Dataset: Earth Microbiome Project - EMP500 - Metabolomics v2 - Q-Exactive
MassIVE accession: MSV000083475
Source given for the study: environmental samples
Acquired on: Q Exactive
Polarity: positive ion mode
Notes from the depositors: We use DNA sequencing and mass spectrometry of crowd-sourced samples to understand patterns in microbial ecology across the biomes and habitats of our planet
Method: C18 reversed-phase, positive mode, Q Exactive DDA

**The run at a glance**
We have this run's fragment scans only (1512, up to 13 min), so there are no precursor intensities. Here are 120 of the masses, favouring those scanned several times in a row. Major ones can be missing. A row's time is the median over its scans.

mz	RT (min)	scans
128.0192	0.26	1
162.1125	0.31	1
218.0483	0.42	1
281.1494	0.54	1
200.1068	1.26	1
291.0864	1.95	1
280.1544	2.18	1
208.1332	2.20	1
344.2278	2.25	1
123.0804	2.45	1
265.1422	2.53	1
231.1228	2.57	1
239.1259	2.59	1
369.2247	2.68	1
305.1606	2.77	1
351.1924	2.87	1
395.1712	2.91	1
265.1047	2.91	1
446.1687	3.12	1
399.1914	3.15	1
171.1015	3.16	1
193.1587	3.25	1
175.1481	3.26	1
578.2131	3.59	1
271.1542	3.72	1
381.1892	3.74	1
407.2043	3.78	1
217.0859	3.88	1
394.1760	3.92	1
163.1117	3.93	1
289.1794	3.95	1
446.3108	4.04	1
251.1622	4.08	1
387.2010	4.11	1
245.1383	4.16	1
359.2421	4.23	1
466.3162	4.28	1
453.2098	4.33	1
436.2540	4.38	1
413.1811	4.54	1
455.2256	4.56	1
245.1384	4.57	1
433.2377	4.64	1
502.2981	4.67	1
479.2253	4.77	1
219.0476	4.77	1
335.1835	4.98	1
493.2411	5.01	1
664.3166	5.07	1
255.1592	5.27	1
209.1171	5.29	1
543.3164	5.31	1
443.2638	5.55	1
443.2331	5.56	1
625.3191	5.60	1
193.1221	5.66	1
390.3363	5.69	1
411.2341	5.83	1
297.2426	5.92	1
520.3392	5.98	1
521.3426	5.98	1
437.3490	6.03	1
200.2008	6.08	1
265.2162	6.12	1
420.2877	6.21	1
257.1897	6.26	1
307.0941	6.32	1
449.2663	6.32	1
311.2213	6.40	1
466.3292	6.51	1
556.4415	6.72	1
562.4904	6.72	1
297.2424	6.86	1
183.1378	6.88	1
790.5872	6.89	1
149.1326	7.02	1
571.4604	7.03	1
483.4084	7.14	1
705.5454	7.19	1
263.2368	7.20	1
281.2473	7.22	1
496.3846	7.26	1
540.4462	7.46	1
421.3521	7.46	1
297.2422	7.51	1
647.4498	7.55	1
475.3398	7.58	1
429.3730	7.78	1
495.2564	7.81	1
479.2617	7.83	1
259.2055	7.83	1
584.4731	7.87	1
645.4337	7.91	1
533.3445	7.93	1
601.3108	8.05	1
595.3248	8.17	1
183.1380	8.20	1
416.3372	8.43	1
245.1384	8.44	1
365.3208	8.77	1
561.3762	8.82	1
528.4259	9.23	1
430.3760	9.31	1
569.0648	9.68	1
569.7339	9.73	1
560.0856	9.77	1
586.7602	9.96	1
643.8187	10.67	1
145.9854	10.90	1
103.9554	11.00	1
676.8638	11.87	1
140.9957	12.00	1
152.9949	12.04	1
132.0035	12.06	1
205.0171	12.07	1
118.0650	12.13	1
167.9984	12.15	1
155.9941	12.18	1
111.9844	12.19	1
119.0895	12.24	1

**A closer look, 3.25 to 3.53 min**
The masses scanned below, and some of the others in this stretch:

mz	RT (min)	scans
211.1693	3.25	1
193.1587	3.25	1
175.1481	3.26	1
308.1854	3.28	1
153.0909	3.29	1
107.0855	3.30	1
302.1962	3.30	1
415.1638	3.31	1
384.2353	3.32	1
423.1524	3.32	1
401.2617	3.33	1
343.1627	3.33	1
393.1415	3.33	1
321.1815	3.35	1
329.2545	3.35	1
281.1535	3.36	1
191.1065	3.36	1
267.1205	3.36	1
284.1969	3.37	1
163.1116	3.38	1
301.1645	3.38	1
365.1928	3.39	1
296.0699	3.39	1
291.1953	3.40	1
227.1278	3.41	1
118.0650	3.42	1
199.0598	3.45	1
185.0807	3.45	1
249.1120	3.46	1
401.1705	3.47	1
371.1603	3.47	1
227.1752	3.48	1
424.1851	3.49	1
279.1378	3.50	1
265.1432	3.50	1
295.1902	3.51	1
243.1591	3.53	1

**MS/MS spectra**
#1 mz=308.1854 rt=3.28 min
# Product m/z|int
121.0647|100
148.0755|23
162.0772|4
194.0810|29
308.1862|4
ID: Ion C17H26NO4+, likely [M+H]+ of C17H25NO4; structure open. Estimated probability 0.99.
Candidates for C17H25NO4 [M+H]+, with the chance of each: CCCCCC(=O)CC(NCCc1ccc(O)cc1)C(=O)O (in silico) (17%) | other (83%)
Peak assignments: 308.1862 = precursor | 194.0810 = C10H12NO3+ | 148.0755 = C9H10NO+ | 121.0647 = C8H9O+

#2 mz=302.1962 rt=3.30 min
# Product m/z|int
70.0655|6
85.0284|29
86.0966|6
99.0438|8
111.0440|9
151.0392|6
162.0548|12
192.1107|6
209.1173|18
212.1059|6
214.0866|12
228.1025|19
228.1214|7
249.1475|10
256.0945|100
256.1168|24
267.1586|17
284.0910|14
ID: Ion formula probably C15H28NO5+. Some main peaks are unassigned, so the spectrum may be mixed.

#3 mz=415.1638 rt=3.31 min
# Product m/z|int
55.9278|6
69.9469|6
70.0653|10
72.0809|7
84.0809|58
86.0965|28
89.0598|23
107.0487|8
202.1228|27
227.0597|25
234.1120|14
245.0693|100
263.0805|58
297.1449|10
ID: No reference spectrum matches. No confident formula. Fragments with one fitting formula: 107.0487 C7H7O+, 89.0598 C4H9O2+, 86.0965 C5H12N+, 84.0809 C5H10N+, 72.0809 C4H10N+, 70.0653 C4H8N+. Commonly read as 89.0598 (polyethylene glycol unit), 86.0965 (leucine or isoleucine immonium), 84.0809 (lysine or pipecolate immonium), though other structures fit.

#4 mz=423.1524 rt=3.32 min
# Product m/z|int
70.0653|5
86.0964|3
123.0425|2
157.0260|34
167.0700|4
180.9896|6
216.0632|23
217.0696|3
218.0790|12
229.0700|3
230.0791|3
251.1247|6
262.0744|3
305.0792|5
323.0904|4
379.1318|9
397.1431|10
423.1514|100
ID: Ion formula probably C21H24N2NaO6+. This ion alone may not settle the call. Estimated probability 0.63.
Peak assignments: 423.1514 = precursor | 323.0904 = C19H15O5+ | 305.0792 = C17H14NaO4+ | 230.0791 = C11H13NNaO3+ | 229.0700 = C10H13O6+ | 218.0790 = C10H13NNaO3+ | 217.0696 = C9H13O6+ | 216.0632 = C10H11NNaO3+ | 167.0700 = C9H11O3+ | 157.0260 = C8H6NaO2+ | 123.0425 = C5H8NaO2+ | 86.0964 = C5H12N+ | 70.0653 = C4H8N+

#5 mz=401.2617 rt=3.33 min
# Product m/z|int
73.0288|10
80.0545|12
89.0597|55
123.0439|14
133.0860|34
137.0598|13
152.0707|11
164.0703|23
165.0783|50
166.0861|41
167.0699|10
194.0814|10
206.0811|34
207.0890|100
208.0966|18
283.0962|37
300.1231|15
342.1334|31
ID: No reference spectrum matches. No confident formula. Fragments with one fitting formula: 152.0707 C8H10NO2+, 137.0598 C8H9O2+, 133.0860 C6H13O3+, 123.0439 C7H7O2+, 89.0597 C4H9O2+, 73.0288 C3H5O2+. Commonly read as 133.0860 (polyethylene glycol unit), 89.0597 (polyethylene glycol unit), though other structures fit.

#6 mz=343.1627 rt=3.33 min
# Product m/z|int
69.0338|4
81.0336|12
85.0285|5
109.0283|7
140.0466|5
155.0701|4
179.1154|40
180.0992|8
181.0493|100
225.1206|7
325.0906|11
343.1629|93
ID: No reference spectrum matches. Ranked ion formulas (unconfirmed): C17H24N2NaO4+, score 0.09. Fragments with one fitting formula: 109.0283 C6H5O2+, 81.0336 C5H5O+.

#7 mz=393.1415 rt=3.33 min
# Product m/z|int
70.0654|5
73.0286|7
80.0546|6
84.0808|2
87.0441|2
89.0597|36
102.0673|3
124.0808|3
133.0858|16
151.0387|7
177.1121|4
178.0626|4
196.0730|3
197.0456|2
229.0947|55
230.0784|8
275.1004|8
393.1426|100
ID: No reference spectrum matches. Ranked ion formulas (unconfirmed): C17H21N4O7+, score 0.11. Fragments with one fitting formula: 133.0858 C6H13O3+, 89.0597 C4H9O2+, 73.0286 C3H5O2+, 70.0654 C4H8N+. Commonly read as 133.0858 (polyethylene glycol unit), 89.0597 (polyethylene glycol unit), though other structures fit.

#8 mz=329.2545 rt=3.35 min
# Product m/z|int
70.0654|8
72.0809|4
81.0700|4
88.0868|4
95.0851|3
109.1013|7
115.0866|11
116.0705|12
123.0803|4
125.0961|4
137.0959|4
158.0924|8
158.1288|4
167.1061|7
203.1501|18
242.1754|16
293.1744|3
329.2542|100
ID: Ion C16H33N4O3+, likely [M+H]+ of C16H32N4O3; structure open. Estimated probability 0.79.
Candidates for C16H32N4O3 [M+H]+, with the chance of each: C10:0 N-Acyl Arginine, CCCCCCCCCC(=O)NC(CCCNC(=N)N)C(=O)O (in silico) (11%) | other (89%)
Peak assignments: 329.2542 = precursor | 242.1754 = C13H24NO3+ | 203.1501 = C8H19N4O2+ | 167.1061 = C10H15O2+ | 158.1288 = C7H16N3O+ | 158.0924 = C6H12N3O2+ | 137.0959 = C9H13O+ | 125.0961 = C8H13O+ | 123.0803 = C8H11O+ | 116.0705 = C5H10NO2+ | 115.0866 = C5H11N2O+ | 109.1013 = C8H13+ | 95.0851 = C7H11+ | 88.0868 = C3H10N3+ | 81.0700 = C6H9+ | 72.0809 = C4H10N+ | 70.0654 = C4H8N+

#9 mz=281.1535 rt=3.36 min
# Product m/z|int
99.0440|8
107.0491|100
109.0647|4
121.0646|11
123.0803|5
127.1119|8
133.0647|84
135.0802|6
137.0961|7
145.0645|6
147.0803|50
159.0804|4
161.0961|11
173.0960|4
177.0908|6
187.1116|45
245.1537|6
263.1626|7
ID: Ion formula C19H21O2+; adduct and structure open. Estimated probability 0.98.
Peak assignments: 187.1116 = C13H15O+ | 177.0908 = C11H13O2+ | 173.0960 = C12H13O+ | 161.0961 = C11H13O+ | 159.0804 = C11H11O+ | 147.0803 = C10H11O+ | 145.0645 = C10H9O+ | 137.0961 = C9H13O+ | 135.0802 = C9H11O+ | 133.0647 = C9H9O+ | 127.1119 = C8H15O+ | 123.0803 = C8H11O+ | 121.0646 = C8H9O+ | 109.0647 = C7H9O+ | 107.0491 = C7H7O+ | 99.0440 = C5H7O2+

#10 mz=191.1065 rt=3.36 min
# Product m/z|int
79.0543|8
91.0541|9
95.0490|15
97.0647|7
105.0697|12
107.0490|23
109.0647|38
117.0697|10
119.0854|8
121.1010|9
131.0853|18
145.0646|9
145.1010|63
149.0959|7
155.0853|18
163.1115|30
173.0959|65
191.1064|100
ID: Ion formula C12H15O2+; adduct and structure open. Estimated probability 1.00.
Peak assignments: 191.1064 = precursor | 173.0959 = C12H13O+ | 163.1115 = C11H15O+ | 155.0853 = C12H11+ | 149.0959 = C10H13O+ | 145.1010 = C11H13+ | 145.0646 = C10H9O+ | 131.0853 = C10H11+ | 121.1010 = C9H13+ | 119.0854 = C9H11+ | 117.0697 = C9H9+ | 109.0647 = C7H9O+ | 107.0490 = C7H7O+ | 105.0697 = C8H9+ | 97.0647 = C6H9O+ | 95.0490 = C6H7O+ | 91.0541 = C7H7+ | 79.0543 = C6H7+

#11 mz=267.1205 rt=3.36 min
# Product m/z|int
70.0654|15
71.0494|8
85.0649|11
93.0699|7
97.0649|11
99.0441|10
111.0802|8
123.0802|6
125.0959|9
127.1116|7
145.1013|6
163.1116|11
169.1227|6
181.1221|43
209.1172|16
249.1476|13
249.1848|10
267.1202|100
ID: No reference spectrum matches. No confident formula. Fragments with one fitting formula: 169.1227 C10H17O2+, 127.1116 C8H15O+, 125.0959 C8H13O+, 123.0802 C8H11O+, 111.0802 C7H11O+, 99.0441 C5H7O2+, 97.0649 C6H9O+, 93.0699 C7H9+, 85.0649 C5H9O+, 71.0494 C4H7O+, 70.0654 C4H8N+. Commonly read as 70.0654 (proline immonium), though other structures fit.

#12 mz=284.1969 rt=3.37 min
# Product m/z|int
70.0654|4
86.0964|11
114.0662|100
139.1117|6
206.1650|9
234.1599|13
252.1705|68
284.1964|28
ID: Ion C14H26N3O3+, likely [M+H]+ of C14H25N3O3; structure open. Estimated probability 0.94.
Peak assignments: 284.1964 = precursor | 252.1705 = C13H22N3O2+ | 234.1599 = C13H20N3O+ | 206.1650 = C12H20N3+ | 139.1117 = C9H15O+ | 114.0662 = C4H8N3O+ | 86.0964 = C5H12N+ | 70.0654 = C4H8N+

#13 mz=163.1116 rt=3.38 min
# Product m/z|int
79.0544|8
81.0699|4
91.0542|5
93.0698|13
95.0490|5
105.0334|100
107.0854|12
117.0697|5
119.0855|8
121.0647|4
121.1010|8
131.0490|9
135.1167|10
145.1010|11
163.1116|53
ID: Ion formula C11H15O+; adduct and structure open. Estimated probability 1.00.
Peak assignments: 163.1116 = precursor | 145.1010 = C11H13+ | 135.1167 = C10H15+ | 121.1010 = C9H13+ | 121.0647 = C8H9O+ | 119.0855 = C9H11+ | 117.0697 = C9H9+ | 107.0854 = C8H11+ | 105.0334 = C7H5O+ | 95.0490 = C6H7O+ | 93.0698 = C7H9+ | 91.0542 = C7H7+ | 81.0699 = C6H9+ | 79.0544 = C6H7+

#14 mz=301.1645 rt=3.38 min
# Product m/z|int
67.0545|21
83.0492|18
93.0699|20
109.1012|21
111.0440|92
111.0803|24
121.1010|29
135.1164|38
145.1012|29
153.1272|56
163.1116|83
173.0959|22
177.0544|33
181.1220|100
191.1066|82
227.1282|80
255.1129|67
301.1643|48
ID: Ion formula probably C15H25O6+. Estimated probability 0.88.
Peak assignments: 301.1643 = precursor | 227.1282 = C12H19O4+ | 191.1066 = C12H15O2+ | 181.1220 = C11H17O2+ | 173.0959 = C12H13O+ | 163.1116 = C11H15O+ | 153.1272 = C10H17O+ | 145.1012 = C11H13+ | 135.1164 = C10H15+ | 121.1010 = C9H13+ | 111.0803 = C7H11O+ | 111.0440 = C6H7O2+ | 109.1012 = C8H13+ | 93.0699 = C7H9+ | 83.0492 = C5H7O+ | 67.0545 = C5H7+

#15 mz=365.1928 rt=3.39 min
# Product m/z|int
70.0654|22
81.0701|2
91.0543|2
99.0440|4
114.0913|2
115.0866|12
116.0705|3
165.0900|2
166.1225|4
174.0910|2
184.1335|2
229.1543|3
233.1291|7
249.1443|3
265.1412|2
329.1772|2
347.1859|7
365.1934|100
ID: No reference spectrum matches. No confident formula. Fragments with one fitting formula: 166.1225 C10H16NO+, 116.0705 C5H10NO2+, 115.0866 C5H11N2O+, 114.0913 C6H12NO+, 99.0440 C5H7O2+, 91.0543 C7H7+, 81.0701 C6H9+, 70.0654 C4H8N+. Commonly read as 70.0654 (proline immonium), though other structures fit.

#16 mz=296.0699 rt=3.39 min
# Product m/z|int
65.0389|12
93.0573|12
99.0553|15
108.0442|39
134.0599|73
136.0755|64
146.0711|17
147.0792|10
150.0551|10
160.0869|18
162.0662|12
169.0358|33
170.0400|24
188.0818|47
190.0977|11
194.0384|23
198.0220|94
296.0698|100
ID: Formula C12H13N3O4S, ion [M+H]+. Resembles Acetyl-sulfamethoxazole (CC(=O)Nc1ccc(S(=O)(=O)Nc2cc(C)on2)cc1) but not peak for peak; possibly an isomer.
Peak assignments: 296.0698 = precursor | 198.0220 = C8H8NO3S+ | 194.0384 = C8H8N3OS+ | 190.0977 = C10H12N3O+ | 188.0818 = C10H10N3O+ | 162.0662 = C8H8N3O+ | 160.0869 = C9H10N3+ | 150.0551 = C8H8NO2+ | 147.0792 = C8H9N3+• | 146.0711 = C8H8N3+ | 136.0755 = C8H10NO+ | 134.0599 = C8H8NO+ | 108.0442 = C6H6NO+ | 99.0553 = C4H7N2O+ | 93.0573 = C6H7N+• | 65.0389 = C5H5+

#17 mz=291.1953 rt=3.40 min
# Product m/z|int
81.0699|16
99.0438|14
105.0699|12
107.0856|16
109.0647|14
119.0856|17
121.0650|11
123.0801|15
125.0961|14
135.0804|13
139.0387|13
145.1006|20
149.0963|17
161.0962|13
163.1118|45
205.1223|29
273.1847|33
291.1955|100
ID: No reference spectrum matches. No confident formula. Losses from the precursor: H2O to 273.1847. Fragments with one fitting formula: 163.1118 C11H15O+, 149.0963 C10H13O+, 139.0387 C7H7O3+, 135.0804 C9H11O+, 125.0961 C8H13O+, 123.0801 C8H11O+, 121.0650 C8H9O+, 119.0856 C9H11+, 109.0647 C7H9O+, 107.0856 C8H11+, 105.0699 C8H9+, 99.0438 C5H7O2+, 81.0699 C6H9+.

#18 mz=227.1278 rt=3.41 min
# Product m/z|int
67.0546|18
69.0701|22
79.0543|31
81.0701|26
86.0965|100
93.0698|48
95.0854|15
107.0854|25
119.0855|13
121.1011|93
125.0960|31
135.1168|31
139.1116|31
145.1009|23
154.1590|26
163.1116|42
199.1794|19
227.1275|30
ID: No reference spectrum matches. No confident formula. Losses from the precursor: CH2O2 + H2O to 163.1116, C5H8O4 to 95.0854, C6H10O4 to 81.0701. Fragments with one fitting formula: 163.1116 C11H15O+, 139.1116 C9H15O+, 135.1168 C10H15+, 125.0960 C8H13O+, 121.1011 C9H13+, 119.0855 C9H11+, 107.0854 C8H11+, 95.0854 C7H11+, 93.0698 C7H9+, 86.0965 C5H12N+, 81.0701 C6H9+, 79.0543 C6H7+, 69.0701 C5H9+, 67.0546 C5H7+. Commonly read as 86.0965 (leucine or isoleucine immonium), though other structures fit.

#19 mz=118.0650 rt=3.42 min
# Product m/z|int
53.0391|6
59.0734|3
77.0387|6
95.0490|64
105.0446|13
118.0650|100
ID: Ion formula probably C8H8N+.

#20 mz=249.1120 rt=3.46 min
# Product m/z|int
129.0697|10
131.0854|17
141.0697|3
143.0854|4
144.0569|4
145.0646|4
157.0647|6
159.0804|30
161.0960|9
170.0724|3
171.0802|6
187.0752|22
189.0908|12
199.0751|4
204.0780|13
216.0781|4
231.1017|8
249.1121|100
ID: Ion formula C14H17O4+; adduct and structure open. Estimated probability 1.00.
Peak assignments: 249.1121 = precursor | 231.1017 = C14H15O3+ | 216.0781 = C13H12O3+• | 204.0780 = C12H12O3+• | 199.0751 = C13H11O2+ | 189.0908 = C12H13O2+ | 187.0752 = C12H11O2+ | 171.0802 = C12H11O+ | 170.0724 = C12H10O+• | 161.0960 = C11H13O+ | 159.0804 = C11H11O+ | 157.0647 = C11H9O+ | 145.0646 = C10H9O+ | 144.0569 = C10H8O+• | 143.0854 = C11H11+ | 141.0697 = C11H9+ | 131.0854 = C10H11+ | 129.0697 = C10H9+

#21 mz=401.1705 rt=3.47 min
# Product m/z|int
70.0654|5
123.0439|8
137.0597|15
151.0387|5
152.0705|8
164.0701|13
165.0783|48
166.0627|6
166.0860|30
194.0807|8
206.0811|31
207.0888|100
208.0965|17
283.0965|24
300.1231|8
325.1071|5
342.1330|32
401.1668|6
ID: Ion C21H25N2O6+, likely [M+H]+ of C21H24N2O6; structure open. Estimated probability 0.79.
Peak assignments: 401.1668 = precursor | 342.1330 = C19H20NO5+ | 325.1071 = C19H17O5+ | 300.1231 = C17H18NO4+ | 283.0965 = C17H15O4+ | 208.0965 = C11H14NO3+ | 207.0888 = C11H13NO3+• | 206.0811 = C11H12NO3+ | 194.0807 = C10H12NO3+ | 166.0860 = C9H12NO2+ | 165.0783 = C9H11NO2+• | 164.0701 = C9H10NO2+ | 152.0705 = C8H10NO2+ | 151.0387 = C8H7O3+ | 137.0597 = C8H9O2+ | 123.0439 = C7H7O2+ | 70.0654 = C4H8N+

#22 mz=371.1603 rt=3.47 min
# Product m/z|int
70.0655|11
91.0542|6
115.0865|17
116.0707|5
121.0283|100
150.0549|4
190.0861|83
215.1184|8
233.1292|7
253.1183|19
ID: Ion C20H23N2O5+, likely [M+H]+ of C20H22N2O5; structure open. Estimated probability 0.96.
Candidates for C20H22N2O5 [M+H]+, with the chance of each: O=C(Cc1ccccc1)NC(CCCNC(=O)c1ccccc1O)C(=O)O (in silico) (12%) | other (88%)
Peak assignments: 253.1183 = C12H17N2O4+ | 233.1292 = C13H17N2O2+ | 215.1184 = C13H15N2O+ | 190.0861 = C11H12NO2+ | 150.0549 = C8H8NO2+ | 121.0283 = C7H5O2+ | 116.0707 = C5H10NO2+ | 115.0865 = C5H11N2O+ | 91.0542 = C7H7+ | 70.0655 = C4H8N+

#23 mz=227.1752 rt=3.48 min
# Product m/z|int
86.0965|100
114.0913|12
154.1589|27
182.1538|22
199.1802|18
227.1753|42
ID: Ion formula C12H23N2O2+; adduct and structure open. Estimated probability 1.00.
Peak assignments: 227.1753 = precursor | 199.1802 = C11H23N2O+ | 182.1538 = C11H20NO+ | 154.1589 = C10H20N+ | 114.0913 = C6H12NO+ | 86.0965 = C5H12N+

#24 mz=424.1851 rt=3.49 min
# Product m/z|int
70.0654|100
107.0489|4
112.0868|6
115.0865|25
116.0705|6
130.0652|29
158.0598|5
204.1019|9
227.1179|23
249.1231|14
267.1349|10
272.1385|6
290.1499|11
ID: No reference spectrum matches. No confident formula. Fragments with one fitting formula: 130.0652 C9H8N+, 116.0705 C5H10NO2+, 115.0865 C5H11N2O+, 112.0868 C5H10N3+, 70.0654 C4H8N+. Commonly read as 130.0652 (indole methylene), 70.0654 (proline immonium), though other structures fit.

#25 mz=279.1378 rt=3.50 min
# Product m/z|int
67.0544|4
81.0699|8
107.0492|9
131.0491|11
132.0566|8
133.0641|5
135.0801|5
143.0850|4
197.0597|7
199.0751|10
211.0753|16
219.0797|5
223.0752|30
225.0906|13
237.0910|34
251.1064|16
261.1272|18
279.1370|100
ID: Precursor ion composition C19H19O2+; no structure assigned.
Peak assignments: 279.1370 = precursor | 261.1272 = C19H17O+ | 251.1064 = C17H15O2+ | 237.0910 = C16H13O2+ | 225.0906 = C15H13O2+ | 223.0752 = C15H11O2+ | 219.0797 = C16H11O+ | 211.0753 = C14H11O2+ | 199.0751 = C13H11O2+ | 197.0597 = C13H9O2+ | 143.0850 = C11H11+ | 135.0801 = C9H11O+ | 133.0641 = C9H9O+ | 132.0566 = C9H8O+• | 131.0491 = C9H7O+ | 107.0492 = C7H7O+ | 81.0699 = C6H9+ | 67.0544 = C5H7+

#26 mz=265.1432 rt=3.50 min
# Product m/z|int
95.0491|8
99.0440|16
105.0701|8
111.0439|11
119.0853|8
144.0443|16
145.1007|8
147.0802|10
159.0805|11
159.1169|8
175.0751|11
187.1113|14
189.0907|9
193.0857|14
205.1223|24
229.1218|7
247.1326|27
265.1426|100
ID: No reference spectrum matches. No confident formula. Losses from the precursor: H2O to 247.1326, 2 H2O to 229.1218, C2H4O2 to 205.1223, C6H10O4 to 119.0853. Fragments with one fitting formula: 159.1169 C12H15+, 145.1007 C11H13+, 119.0853 C9H11+, 111.0439 C6H7O2+, 105.0701 C8H9+, 99.0440 C5H7O2+, 95.0491 C6H7O+.

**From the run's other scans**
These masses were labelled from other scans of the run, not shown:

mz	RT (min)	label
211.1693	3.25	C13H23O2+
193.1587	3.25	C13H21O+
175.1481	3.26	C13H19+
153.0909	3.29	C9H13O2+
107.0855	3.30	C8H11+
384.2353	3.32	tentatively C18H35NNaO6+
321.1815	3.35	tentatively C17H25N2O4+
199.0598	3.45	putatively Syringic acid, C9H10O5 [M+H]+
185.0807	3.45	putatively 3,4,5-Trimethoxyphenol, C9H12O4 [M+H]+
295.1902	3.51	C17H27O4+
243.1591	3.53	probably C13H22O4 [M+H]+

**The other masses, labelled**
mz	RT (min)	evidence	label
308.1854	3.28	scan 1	probably C17H25NO4 [M+H]+
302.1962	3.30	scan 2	tentatively C15H28NO5+ (the spectrum may be mixed)
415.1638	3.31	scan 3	unknown
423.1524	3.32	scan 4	tentatively C21H24N2NaO6+
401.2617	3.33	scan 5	unknown
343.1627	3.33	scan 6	unknown
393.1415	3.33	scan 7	unknown
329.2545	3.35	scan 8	probably C16H32N4O3 [M+H]+
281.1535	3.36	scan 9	C19H21O2+
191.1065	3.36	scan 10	C12H15O2+
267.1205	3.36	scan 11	unknown
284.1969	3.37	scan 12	probably C14H25N3O3 [M+H]+
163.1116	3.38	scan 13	C11H15O+
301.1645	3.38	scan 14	tentatively C15H25O6+
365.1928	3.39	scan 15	unknown
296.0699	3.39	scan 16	tentatively Acetyl-sulfamethoxazole or an isomer, C12H13N3O4S [M+H]+
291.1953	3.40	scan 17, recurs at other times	unknown (perhaps background, or a peak's tail)
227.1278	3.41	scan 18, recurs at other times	unknown (perhaps background, or a peak's tail)
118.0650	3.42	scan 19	tentatively C8H8N+
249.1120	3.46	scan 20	C14H17O4+
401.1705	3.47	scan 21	probably C21H24N2O6 [M+H]+
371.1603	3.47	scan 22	probably C20H22N2O5 [M+H]+
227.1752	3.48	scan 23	C12H23N2O2+
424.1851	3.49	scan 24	unknown
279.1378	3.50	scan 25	C19H19O2+
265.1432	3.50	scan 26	unknown